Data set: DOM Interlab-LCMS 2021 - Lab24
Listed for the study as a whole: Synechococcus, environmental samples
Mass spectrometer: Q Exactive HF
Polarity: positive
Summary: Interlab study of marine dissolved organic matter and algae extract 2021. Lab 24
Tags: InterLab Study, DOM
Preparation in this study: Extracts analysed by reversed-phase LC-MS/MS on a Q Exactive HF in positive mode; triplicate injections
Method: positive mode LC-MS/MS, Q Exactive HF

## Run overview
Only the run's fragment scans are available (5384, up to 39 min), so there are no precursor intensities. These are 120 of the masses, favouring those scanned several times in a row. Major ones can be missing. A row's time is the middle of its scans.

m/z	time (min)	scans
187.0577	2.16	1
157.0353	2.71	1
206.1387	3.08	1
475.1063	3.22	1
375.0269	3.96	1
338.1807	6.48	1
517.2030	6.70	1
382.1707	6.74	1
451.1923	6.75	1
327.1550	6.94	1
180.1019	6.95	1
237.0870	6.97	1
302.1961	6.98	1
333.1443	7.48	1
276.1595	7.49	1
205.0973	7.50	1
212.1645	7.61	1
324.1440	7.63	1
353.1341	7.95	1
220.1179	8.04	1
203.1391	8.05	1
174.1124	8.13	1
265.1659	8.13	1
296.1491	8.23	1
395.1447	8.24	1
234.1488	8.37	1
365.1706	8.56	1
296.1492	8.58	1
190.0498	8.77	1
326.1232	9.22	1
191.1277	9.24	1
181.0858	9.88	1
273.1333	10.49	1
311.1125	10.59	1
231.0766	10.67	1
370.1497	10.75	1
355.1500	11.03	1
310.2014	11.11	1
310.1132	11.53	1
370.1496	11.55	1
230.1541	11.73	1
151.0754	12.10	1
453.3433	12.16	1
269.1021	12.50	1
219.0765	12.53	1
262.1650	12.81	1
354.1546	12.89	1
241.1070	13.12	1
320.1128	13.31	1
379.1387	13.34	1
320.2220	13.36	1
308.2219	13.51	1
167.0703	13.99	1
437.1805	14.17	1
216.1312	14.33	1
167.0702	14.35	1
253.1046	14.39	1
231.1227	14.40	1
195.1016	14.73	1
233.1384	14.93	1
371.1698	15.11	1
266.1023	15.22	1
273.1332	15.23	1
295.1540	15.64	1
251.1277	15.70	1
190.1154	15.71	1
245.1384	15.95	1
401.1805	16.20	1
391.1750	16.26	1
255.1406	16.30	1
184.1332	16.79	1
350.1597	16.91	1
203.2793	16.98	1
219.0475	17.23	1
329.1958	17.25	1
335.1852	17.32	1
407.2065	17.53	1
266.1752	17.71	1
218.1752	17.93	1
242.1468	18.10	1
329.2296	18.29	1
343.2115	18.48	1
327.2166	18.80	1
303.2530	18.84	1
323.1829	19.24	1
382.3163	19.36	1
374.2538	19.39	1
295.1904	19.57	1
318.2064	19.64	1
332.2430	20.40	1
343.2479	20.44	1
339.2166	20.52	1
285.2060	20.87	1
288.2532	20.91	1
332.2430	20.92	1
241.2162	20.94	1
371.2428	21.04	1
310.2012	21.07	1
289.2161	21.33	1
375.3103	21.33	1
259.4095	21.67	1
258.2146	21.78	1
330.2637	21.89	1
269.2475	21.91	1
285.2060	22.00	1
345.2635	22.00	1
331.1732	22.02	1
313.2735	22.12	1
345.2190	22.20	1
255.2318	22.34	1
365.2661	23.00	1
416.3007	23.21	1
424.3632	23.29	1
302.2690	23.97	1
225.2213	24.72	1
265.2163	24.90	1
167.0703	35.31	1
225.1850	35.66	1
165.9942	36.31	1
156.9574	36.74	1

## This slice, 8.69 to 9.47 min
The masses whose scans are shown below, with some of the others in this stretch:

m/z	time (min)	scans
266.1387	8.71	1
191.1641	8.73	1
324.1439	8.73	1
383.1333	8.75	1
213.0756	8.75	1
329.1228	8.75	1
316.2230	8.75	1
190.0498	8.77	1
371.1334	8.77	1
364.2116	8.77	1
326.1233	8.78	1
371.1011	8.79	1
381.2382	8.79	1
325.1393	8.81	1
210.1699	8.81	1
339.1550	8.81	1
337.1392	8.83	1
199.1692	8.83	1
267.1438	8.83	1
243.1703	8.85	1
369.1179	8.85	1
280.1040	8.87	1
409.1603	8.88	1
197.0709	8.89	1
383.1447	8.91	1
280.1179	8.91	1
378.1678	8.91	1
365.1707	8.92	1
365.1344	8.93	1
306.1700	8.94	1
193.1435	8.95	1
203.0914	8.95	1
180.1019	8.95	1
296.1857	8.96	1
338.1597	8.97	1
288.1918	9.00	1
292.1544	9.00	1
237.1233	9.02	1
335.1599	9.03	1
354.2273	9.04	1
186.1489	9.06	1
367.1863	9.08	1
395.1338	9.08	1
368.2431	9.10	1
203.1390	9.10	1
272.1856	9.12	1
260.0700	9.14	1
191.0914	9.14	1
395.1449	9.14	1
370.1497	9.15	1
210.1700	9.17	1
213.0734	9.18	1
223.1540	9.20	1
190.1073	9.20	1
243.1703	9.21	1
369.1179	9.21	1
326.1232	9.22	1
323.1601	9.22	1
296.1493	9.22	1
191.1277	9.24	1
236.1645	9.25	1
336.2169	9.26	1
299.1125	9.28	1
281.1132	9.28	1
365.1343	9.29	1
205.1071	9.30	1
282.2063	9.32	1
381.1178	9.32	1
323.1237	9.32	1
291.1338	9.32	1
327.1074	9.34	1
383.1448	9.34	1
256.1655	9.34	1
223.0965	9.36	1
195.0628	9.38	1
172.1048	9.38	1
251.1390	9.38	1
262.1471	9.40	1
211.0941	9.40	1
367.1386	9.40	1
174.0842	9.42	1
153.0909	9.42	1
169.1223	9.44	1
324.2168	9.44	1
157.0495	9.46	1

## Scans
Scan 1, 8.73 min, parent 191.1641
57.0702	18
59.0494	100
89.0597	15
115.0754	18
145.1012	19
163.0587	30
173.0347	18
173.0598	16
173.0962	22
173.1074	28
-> Best ion formula, uncertain: C10H23O3+.

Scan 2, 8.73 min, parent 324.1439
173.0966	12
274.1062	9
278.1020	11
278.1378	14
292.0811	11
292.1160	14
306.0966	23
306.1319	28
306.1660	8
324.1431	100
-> Ion C16H22NO6+, likely [M+H]+ of C16H21NO6; structure open.

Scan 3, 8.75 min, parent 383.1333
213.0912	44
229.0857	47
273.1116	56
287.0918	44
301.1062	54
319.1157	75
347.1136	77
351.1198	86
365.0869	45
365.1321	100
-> Ion C18H23O9+, likely [M+H]+ of C18H22O9; structure open.
Fragment ions: 347.1136: C18H19O7+ (2 H2O lost); 287.0918: C16H15O5+; 273.1116: C16H17O4+; 229.0857: C14H13O3+; 213.0912: C14H13O2+

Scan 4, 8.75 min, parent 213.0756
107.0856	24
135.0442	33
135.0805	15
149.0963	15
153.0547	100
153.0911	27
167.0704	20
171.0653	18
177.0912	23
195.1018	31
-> Ion C10H13O5+, likely [M+H]+ of C10H12O5; structure open.
Fragment ions: 171.0653: C8H11O4+ (C2H2O lost); 167.0704: C9H11O3+ (CH2O2 lost); 153.0547: C8H9O3+ (C2H4O2 lost); 135.0805: C9H11O+ (CH2O4 lost); 135.0442: C8H7O2+ (C2H6O3 lost); 107.0856: C8H11+

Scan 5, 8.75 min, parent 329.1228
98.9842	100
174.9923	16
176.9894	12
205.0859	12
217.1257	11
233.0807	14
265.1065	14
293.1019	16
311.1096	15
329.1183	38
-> Ion C15H21O8+, likely [M+H]+ of C15H20O8; structure open.

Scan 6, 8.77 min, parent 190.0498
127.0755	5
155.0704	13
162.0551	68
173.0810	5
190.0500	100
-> [M+H]+ of C10H7NO3; best candidate, uncertain: Kynurenic acid, O=C(O)c1cc(=O)c2ccccc2[nH]1.
Fragment ions: 190.0500: C10H8NO3+ (precursor); 162.0551: C9H8NO2+ (CO lost)
Chance of each structure for C10H7NO3 [M+H]+: 61% Kynurenic acid, O=C(O)c1cc(=O)c2ccccc2[nH]1; 6% 8-hydroxy-2-quinolinecarboxylic acid, O=C(O)c1ccc2cccc(O)c2n1; 33% something else

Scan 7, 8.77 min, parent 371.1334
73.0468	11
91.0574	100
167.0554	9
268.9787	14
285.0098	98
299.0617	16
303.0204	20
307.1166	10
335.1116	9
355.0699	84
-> Reads as siloxane background ion.

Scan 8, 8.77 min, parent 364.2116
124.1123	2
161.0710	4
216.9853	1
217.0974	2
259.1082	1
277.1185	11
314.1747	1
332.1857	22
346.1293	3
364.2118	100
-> Ion C20H30NO5+, likely [M+H]+ of C20H29NO5; structure open. A better scan would help confirm this.
Fragment ions: 364.2118: C20H30NO5+ (precursor); 332.1857: C19H26NO4+ (CH4O lost); 314.1747: C19H24NO3+; 124.1123: C8H14N+

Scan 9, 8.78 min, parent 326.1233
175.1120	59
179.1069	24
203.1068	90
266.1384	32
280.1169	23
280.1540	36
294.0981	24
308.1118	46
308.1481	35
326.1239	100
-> [M+H]+ of C15H19NO7; a weak lead is O=C(O)CCCC(NC(Cc1ccc(O)cc1)C(=O)O)C(=O)O or something close to it.
Fragment ions: 326.1239: C15H20NO7+ (precursor); 294.0981: C14H16NO6+ (CH4O lost); 203.1068: C13H15O2+; 179.1069: C11H15O2+; 175.1120: C12H15O+
Chance of each structure for C15H19NO7 [M+H]+: 28% O=C(O)CCCC(NC(Cc1ccc(O)cc1)C(=O)O)C(=O)O; 72% something else

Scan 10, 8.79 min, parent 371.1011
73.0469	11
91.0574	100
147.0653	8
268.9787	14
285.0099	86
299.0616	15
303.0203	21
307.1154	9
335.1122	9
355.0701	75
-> Reads as siloxane background ion.

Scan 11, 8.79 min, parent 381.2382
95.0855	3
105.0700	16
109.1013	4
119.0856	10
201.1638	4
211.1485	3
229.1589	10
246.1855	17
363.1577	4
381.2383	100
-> Best ion formula, uncertain: C20H33N2O5+. This ion alone may not settle the call.
Fragment ions: 381.2383: C20H33N2O5+ (precursor); 246.1855: C16H24NO+; 229.1589: C16H21O+; 201.1638: C15H21+; 119.0856: C9H11+; 109.1013: C8H13+; 105.0700: C8H9+; 95.0855: C7H11+

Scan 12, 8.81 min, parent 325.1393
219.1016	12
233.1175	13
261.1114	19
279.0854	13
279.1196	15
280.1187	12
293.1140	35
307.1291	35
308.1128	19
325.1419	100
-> Losses from the precursor: NH3 to 308.1128, H2O to 307.1291, CH4O to 293.1140, CH3NO to 280.1187.

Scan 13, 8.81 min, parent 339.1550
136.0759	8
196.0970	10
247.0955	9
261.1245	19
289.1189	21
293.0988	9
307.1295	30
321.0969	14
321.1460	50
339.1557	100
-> Best ion formula, uncertain: C16H23N2O6+. This ion alone may not settle the call.
Fragment ions: 339.1557: C16H23N2O6+ (precursor); 307.1295: C15H19N2O5+ (CH4O lost); 289.1189: C15H17N2O4+; 261.1245: C14H17N2O3+ (C2H6O3 lost); 196.0970: C10H14NO3+; 136.0759: C8H10NO+

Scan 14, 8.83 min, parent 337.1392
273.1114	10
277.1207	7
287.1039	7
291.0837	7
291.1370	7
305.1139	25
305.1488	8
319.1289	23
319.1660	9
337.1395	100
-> Best ion formula, uncertain: C16H21N2O6+. This spectrum alone may not be enough to confirm it.
Fragment ions: 337.1395: C16H21N2O6+ (precursor); 319.1289: C16H19N2O5+ (H2O lost); 305.1139: C15H17N2O5+ (CH4O lost)

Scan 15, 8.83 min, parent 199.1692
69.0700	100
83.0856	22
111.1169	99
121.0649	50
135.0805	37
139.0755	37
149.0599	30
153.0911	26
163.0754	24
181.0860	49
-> [M+H]+ of C12H22O2; best candidate, uncertain: 5-Dodecanolide, CCCCCCCC1CCCC(=O)O1. Class: Lactones.
Fragment ions: 111.1169: C8H15+ (C4H8O2 lost); 83.0856: C6H11+; 69.0700: C5H9+
Chance of each structure for C12H22O2 [M+H]+: 56% 5-Dodecanolide, CCCCCCCC1CCCC(=O)O1; 44% something else

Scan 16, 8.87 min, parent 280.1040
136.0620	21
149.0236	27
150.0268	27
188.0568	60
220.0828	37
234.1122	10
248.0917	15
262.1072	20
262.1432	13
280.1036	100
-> Ion C11H14N5O4+, likely [M+H]+ of C11H13N5O4; structure open.
Fragment ions: 280.1036: C11H14N5O4+ (precursor); 220.0828: C9H10N5O2+ (C2H4O2 lost); 188.0568: C8H6N5O+ (C3H8O3 lost); 149.0236: C8H5O3+; 136.0620: C5H6N5+

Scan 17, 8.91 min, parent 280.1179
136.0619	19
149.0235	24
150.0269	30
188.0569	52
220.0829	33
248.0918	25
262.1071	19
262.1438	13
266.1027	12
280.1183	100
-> Best ion formula, uncertain: C14H18NO5+. This spectrum alone may not be enough to confirm it.

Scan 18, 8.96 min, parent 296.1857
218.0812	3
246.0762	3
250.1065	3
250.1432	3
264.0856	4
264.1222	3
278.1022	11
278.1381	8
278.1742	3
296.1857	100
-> The ion is C16H26NO4+. This ion alone may not settle the call.

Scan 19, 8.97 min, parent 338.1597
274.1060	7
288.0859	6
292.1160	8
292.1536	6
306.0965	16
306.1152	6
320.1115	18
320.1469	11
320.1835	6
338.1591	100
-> Best ion formula, uncertain: C17H24NO6+. This spectrum alone may not be enough to confirm it.

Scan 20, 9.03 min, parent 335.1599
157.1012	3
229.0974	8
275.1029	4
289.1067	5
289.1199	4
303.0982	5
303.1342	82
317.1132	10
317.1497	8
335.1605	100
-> Best ion formula, uncertain: C17H23N2O5+.
Fragment ions: 335.1605: C17H23N2O5+ (precursor); 317.1497: C17H21N2O4+ (H2O lost); 303.1342: C16H19N2O4+ (CH4O lost); 289.1067: C16H17O5+ (CH6N2 lost); 275.1029: C14H15N2O4+ (C3H8O lost); 229.0974: C13H13N2O2+; 157.1012: C12H13+

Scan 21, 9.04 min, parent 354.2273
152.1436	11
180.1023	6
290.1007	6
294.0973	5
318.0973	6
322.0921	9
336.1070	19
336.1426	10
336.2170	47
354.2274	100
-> Best ion formula, uncertain: C19H32NO5+. This spectrum alone may not be enough to confirm it.

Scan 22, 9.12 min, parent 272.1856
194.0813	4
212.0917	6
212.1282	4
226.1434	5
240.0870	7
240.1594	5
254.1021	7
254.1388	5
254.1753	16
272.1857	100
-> Best ion formula, uncertain: C14H26NO4+. This spectrum alone may not be enough to confirm it.

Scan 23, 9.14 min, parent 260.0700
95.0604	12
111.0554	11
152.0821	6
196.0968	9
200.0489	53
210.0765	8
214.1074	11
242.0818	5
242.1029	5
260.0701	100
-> Losses from the precursor: C2H4O2 to 200.0489. By mass alone: 152.0821 C7H10N3O+, 111.0554 C5H7N2O+, 95.0604 C5H7N2+. Tentative formulas, best first: C9H14N3O4S+ 0.46.

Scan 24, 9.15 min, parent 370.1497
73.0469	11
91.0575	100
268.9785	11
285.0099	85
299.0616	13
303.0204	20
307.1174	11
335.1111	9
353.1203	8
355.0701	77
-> Reads as siloxane background ion.

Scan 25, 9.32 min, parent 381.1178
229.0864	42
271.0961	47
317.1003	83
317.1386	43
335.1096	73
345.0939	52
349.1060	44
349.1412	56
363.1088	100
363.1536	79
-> Ion C18H21O9+, likely [M+H]+ of C18H20O9; structure open.
Fragment ions: 363.1088: C18H19O8+ (H2O lost); 271.0961: C16H15O4+; 229.0864: C14H13O3+

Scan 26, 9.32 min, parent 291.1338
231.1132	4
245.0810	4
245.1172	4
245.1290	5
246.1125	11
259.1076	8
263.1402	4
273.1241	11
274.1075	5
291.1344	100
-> The ion is C15H19N2O4+.
Fragment ions: 291.1344: C15H19N2O4+ (precursor); 274.1075: C15H16NO4+ (NH3 lost); 273.1241: C15H17N2O3+ (H2O lost); 259.1076: C14H15N2O3+ (CH4O lost); 246.1125: C14H16NO3+ (CH3NO lost); 245.1290: C14H17N2O2+ (CH2O2 lost); 245.0810: C14H13O4+ (CH6N2 lost); 231.1132: C13H15N2O2+ (C2H4O2 lost)

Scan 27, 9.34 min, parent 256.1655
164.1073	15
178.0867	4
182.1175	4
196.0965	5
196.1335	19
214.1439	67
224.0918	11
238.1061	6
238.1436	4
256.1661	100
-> Best ion formula, uncertain: C12H22N3O3+.
Fragment ions: 256.1661: C12H22N3O3+ (precursor); 214.1439: C11H20NO3+ (CH2N2 lost); 196.1335: C11H18NO2+ (CH4N2O lost); 196.0965: C10H14NO3+ (C2H8N2 lost); 182.1175: C10H16NO2+ (C2H6N2O lost); 178.0867: C10H12NO2+; 164.1073: C10H14NO+ (C2H8N2O2 lost)

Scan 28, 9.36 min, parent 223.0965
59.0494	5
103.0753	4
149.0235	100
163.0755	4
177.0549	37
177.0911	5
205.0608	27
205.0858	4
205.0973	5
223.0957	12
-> The ion is C12H15O4+.
Fragment ions: 223.0957: C12H15O4+ (precursor); 205.0858: C12H13O3+ (H2O lost); 177.0911: C11H13O2+ (CH2O2 lost); 177.0549: C10H9O3+ (C2H6O lost); 163.0755: C10H11O2+ (C2H4O2 lost); 149.0235: C8H5O3+ (C4H10O lost); 103.0753: C5H11O2+; 59.0494: C3H7O+

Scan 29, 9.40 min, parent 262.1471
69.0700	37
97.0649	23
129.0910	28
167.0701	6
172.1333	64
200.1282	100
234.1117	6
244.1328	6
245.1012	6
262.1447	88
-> Tentative formulas, best first: C12H24NO3S+ 0.92. If right, neutral C12H23NO3S, [M+H]+. If C12H24NO3S+: assigned product ions: 200.1282 C10H18NO3+, 172.1333 C9H18NO2+, 129.0910 C7H13O2+, 97.0649 C6H9O+, 69.0700 C5H9+.

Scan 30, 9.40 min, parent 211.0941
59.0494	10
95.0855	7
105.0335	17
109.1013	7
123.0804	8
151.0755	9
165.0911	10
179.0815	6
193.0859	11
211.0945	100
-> Best ion formula, uncertain: C9H16NaO4+. This spectrum alone may not be enough to confirm it.
Fragment ions: 211.0945: C9H16NaO4+ (precursor); 151.0755: C9H11O2+; 123.0804: C8H11O+; 109.1013: C8H13+; 105.0335: C7H5O+; 95.0855: C7H11+; 59.0494: C3H7O+

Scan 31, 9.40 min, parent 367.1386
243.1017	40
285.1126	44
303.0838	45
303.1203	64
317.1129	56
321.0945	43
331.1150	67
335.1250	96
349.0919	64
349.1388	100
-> Ion C18H23O8+, likely [M+H]+ of C18H22O8; structure open. A better scan would help confirm this.
Fragment ions: 285.1126: C17H17O4+; 243.1017: C15H15O3+

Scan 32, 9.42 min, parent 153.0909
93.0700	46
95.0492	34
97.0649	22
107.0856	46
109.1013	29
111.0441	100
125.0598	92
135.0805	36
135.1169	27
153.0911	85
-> The ion is C9H13O2+.
Fragment ions: 153.0911: C9H13O2+ (precursor); 135.0805: C9H11O+ (H2O lost); 125.0598: C7H9O2+ (C2H4 lost); 111.0441: C6H7O2+ (C3H6 lost); 109.1013: C8H13+ (CO2 lost); 107.0856: C8H11+ (CH2O2 lost); 97.0649: C6H9O+ (C3H4O lost); 95.0492: C6H7O+ (C3H6O lost); 93.0700: C7H9+ (C2H4O2 lost)

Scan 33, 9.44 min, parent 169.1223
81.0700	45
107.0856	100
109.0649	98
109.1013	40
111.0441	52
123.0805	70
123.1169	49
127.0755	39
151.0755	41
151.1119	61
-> The ion is C10H17O2+.
Fragment ions: 151.1119: C10H15O+ (H2O lost); 127.0755: C7H11O2+ (C3H6 lost); 123.1169: C9H15+ (CH2O2 lost); 123.0805: C8H11O+ (C2H6O lost); 111.0441: C6H7O2+ (C4H10 lost); 109.1013: C8H13+ (C2H4O2 lost); 109.0649: C7H9O+ (C3H8O lost); 107.0856: C8H11+ (C2H6O2 lost); 81.0700: C6H9+ (C4H8O2 lost)

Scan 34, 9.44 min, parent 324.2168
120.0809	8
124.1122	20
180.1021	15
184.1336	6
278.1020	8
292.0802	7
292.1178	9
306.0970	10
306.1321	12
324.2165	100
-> Ion C18H30NO4+, likely [M+H]+ of C18H29NO4; structure open.

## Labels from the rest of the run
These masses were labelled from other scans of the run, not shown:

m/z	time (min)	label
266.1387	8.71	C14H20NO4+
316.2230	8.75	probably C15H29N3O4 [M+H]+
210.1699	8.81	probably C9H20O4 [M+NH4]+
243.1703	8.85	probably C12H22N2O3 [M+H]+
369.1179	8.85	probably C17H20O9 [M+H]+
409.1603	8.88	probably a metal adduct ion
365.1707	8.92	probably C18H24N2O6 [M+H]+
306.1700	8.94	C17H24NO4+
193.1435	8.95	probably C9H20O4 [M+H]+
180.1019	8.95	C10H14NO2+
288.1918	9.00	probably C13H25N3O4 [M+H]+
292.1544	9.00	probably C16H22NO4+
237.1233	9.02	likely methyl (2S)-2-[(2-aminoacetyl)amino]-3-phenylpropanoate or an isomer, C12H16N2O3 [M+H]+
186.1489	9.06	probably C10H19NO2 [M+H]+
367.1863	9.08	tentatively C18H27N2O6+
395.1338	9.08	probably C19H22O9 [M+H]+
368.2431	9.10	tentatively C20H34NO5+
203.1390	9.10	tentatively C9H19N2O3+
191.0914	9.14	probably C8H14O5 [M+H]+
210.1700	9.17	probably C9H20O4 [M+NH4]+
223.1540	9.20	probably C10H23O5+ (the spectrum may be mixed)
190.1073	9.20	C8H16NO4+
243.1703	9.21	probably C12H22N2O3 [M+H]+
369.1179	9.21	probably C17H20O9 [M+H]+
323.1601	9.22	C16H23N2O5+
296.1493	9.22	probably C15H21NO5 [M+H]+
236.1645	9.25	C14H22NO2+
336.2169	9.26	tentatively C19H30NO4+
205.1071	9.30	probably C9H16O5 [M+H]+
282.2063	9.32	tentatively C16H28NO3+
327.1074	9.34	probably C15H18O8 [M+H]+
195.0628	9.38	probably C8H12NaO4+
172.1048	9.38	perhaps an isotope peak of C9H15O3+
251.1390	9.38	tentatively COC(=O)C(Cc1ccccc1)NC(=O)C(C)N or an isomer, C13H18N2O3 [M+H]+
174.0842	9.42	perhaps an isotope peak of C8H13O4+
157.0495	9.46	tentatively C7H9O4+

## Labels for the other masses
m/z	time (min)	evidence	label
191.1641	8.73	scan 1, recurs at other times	tentatively C10H23O3+ (perhaps background, or a peak's tail)
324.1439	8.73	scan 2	probably C16H21NO6 [M+H]+
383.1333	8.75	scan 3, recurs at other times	probably C18H22O9 [M+H]+ (perhaps background, or a peak's tail)
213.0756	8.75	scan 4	probably C10H12O5 [M+H]+
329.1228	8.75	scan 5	probably C15H20O8 [M+H]+
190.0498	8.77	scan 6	tentatively Kynurenic acid, C10H7NO3 [M+H]+
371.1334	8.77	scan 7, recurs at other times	probably a siloxane background ion (perhaps background, or a peak's tail)
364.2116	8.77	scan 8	probably C20H29NO5 [M+H]+
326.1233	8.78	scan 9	tentatively O=C(O)CCCC(NC(Cc1ccc(O)cc1)C(=O)O)C(=O)O or an isomer, C15H19NO7 [M+H]+
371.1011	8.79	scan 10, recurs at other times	probably a siloxane background ion (perhaps background, or a peak's tail)
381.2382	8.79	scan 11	tentatively C20H33N2O5+
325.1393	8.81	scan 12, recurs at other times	unknown (perhaps background, or a peak's tail)
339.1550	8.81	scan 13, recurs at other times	tentatively C16H23N2O6+ (perhaps background, or a peak's tail)
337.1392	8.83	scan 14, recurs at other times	tentatively C16H21N2O6+ (perhaps background, or a peak's tail)
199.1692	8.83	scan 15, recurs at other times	tentatively 5-Dodecanolide, C12H22O2 [M+H]+ (perhaps background, or a peak's tail)
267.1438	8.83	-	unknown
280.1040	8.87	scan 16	probably C11H13N5O4 [M+H]+
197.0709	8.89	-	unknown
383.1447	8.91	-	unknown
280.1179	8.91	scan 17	tentatively C14H18NO5+
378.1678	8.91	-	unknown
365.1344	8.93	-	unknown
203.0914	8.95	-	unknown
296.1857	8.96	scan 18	probably C16H26NO4+
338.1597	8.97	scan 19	tentatively C17H24NO6+
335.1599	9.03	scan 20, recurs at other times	tentatively C17H23N2O5+ (perhaps background, or a peak's tail)
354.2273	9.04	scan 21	tentatively C19H32NO5+
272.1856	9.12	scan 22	tentatively C14H26NO4+
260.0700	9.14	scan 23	unknown
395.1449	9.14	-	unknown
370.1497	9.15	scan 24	probably a siloxane background ion
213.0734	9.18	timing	probably [M+Na]+ of the molecule that gives 191.0914 (C8H14O5)
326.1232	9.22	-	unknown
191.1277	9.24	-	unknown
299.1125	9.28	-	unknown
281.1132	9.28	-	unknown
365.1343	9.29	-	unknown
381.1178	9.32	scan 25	probably C18H20O9 [M+H]+
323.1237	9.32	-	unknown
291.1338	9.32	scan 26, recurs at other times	C15H19N2O4+ (perhaps background, or a peak's tail)
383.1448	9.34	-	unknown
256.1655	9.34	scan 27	tentatively C12H22N3O3+
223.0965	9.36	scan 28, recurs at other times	C12H15O4+ (perhaps background, or a peak's tail)
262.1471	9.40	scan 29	unknown
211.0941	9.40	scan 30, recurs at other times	tentatively C9H16NaO4+ (perhaps background, or a peak's tail)
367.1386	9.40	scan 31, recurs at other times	probably C18H22O8 [M+H]+ (perhaps background, or a peak's tail)
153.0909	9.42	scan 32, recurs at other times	C9H13O2+ (perhaps background, or a peak's tail)
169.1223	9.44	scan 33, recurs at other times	C10H17O2+ (perhaps background, or a peak's tail)
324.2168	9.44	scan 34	probably C18H29NO4 [M+H]+

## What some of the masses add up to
- At 9.14 min, 2 masses probably come from one molecule, C8H14O5: 191.0914 [M+H]+ and 213.0734 [M+Na]+.